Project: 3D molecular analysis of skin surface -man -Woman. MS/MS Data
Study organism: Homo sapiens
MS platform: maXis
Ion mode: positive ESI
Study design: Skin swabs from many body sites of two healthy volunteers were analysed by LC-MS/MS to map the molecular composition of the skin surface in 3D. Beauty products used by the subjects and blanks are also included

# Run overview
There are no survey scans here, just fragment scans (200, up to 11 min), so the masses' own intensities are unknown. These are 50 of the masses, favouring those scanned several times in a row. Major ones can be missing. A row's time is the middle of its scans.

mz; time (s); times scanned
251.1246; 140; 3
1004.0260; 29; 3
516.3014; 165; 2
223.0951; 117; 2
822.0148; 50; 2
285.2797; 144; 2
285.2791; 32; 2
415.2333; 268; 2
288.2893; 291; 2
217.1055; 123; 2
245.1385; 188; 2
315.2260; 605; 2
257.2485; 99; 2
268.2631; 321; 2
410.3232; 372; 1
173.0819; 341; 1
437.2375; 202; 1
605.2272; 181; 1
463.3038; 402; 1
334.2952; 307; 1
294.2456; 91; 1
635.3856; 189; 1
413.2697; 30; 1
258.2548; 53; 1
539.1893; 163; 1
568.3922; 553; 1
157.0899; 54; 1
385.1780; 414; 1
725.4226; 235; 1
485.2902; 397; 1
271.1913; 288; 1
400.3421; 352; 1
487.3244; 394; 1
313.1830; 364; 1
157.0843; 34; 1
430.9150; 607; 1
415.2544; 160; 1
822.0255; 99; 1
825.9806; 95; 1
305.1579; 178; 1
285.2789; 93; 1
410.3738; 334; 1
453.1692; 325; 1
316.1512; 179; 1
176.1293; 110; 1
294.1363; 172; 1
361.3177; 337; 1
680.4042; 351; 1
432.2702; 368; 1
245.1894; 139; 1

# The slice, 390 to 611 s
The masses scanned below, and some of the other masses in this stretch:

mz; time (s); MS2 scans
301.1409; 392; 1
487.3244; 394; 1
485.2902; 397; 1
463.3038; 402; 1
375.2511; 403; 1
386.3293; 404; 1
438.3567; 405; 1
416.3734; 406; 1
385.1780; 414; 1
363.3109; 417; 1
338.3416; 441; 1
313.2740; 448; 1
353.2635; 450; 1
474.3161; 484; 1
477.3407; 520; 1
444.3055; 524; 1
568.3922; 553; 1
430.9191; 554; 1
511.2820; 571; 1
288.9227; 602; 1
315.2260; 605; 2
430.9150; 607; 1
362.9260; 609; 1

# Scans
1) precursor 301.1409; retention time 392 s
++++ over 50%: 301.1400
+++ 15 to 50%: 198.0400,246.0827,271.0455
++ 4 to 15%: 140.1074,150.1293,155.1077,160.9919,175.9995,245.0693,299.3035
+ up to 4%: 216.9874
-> Best ion formula, uncertain: C16H22NaO4+. This ion alone may not settle the call.

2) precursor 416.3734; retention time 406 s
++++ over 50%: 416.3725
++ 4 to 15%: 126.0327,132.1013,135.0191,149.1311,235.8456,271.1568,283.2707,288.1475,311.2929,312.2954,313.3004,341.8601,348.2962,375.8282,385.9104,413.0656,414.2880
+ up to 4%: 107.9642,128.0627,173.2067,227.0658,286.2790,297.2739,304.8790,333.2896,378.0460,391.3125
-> Best ion formula, uncertain: C24H50NO4+.

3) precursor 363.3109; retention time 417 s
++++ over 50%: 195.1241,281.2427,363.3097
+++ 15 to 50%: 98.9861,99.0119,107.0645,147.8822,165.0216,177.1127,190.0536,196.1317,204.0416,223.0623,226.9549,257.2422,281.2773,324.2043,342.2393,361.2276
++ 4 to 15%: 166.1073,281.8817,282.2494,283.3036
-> Best ion formula, uncertain: C20H43O5+. This scan alone may not settle the call. Much of the strong signal is not assigned to this ion.

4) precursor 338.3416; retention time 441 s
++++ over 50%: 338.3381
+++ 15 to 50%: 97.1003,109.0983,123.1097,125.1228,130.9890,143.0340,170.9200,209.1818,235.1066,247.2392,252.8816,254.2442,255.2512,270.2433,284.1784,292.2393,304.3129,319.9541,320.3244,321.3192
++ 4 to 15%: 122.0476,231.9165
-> Best ion formula, uncertain: C22H44NO+. This scan alone may not settle the call. Much of the strong signal is not assigned to this ion.

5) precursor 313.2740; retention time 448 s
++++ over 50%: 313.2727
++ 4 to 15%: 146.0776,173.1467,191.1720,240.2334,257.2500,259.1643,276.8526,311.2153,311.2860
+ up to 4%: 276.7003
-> Best ion formula, uncertain: C19H37O3+. This ion alone may not settle the call.

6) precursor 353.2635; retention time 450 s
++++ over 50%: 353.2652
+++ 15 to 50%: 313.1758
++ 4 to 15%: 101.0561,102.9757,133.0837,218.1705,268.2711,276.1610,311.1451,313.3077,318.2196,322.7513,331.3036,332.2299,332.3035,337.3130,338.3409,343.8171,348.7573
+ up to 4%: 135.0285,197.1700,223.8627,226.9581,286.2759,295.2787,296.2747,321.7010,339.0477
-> Best ion formula, uncertain: C19H38NaO4+. This ion alone may not settle the call.

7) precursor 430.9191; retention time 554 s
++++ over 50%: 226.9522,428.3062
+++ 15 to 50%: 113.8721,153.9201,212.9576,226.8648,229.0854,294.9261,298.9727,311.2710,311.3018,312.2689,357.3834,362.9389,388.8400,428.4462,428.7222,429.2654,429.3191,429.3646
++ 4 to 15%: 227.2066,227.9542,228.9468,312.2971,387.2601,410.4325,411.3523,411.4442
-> Reads as inorganic or metal-containing ion. This scan alone may not settle the call.

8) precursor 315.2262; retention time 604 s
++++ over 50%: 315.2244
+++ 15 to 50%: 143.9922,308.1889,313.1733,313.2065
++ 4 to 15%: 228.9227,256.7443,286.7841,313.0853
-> The ion is C14H32N2NaO4+. This ion alone may not settle the call.

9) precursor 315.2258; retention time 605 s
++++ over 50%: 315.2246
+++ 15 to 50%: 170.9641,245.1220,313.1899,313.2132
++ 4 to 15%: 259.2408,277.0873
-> Best ion formula, uncertain: C14H32N2NaO4+. This ion alone may not settle the call.

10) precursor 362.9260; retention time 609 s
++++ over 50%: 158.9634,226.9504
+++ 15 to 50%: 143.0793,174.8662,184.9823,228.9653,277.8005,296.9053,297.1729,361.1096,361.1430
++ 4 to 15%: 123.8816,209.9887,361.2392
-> Reads as salt cluster ion.

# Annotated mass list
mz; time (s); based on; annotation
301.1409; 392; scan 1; tentatively C16H22NaO4+
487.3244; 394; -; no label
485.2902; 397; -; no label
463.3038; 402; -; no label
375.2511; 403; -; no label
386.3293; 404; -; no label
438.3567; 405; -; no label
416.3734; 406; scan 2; tentatively C24H50NO4+
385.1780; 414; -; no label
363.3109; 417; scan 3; tentatively C20H43O5+ (the spectrum may be mixed)
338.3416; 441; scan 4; tentatively C22H44NO+ (the spectrum may be mixed)
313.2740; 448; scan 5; tentatively C19H37O3+
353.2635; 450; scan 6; tentatively C19H38NaO4+
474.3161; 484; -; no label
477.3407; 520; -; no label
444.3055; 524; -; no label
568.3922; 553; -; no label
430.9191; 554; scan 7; probably an inorganic or metal-containing ion
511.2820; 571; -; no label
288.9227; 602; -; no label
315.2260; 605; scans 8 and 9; probably C14H32N2NaO4+
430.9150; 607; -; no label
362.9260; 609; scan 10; probably a salt cluster ion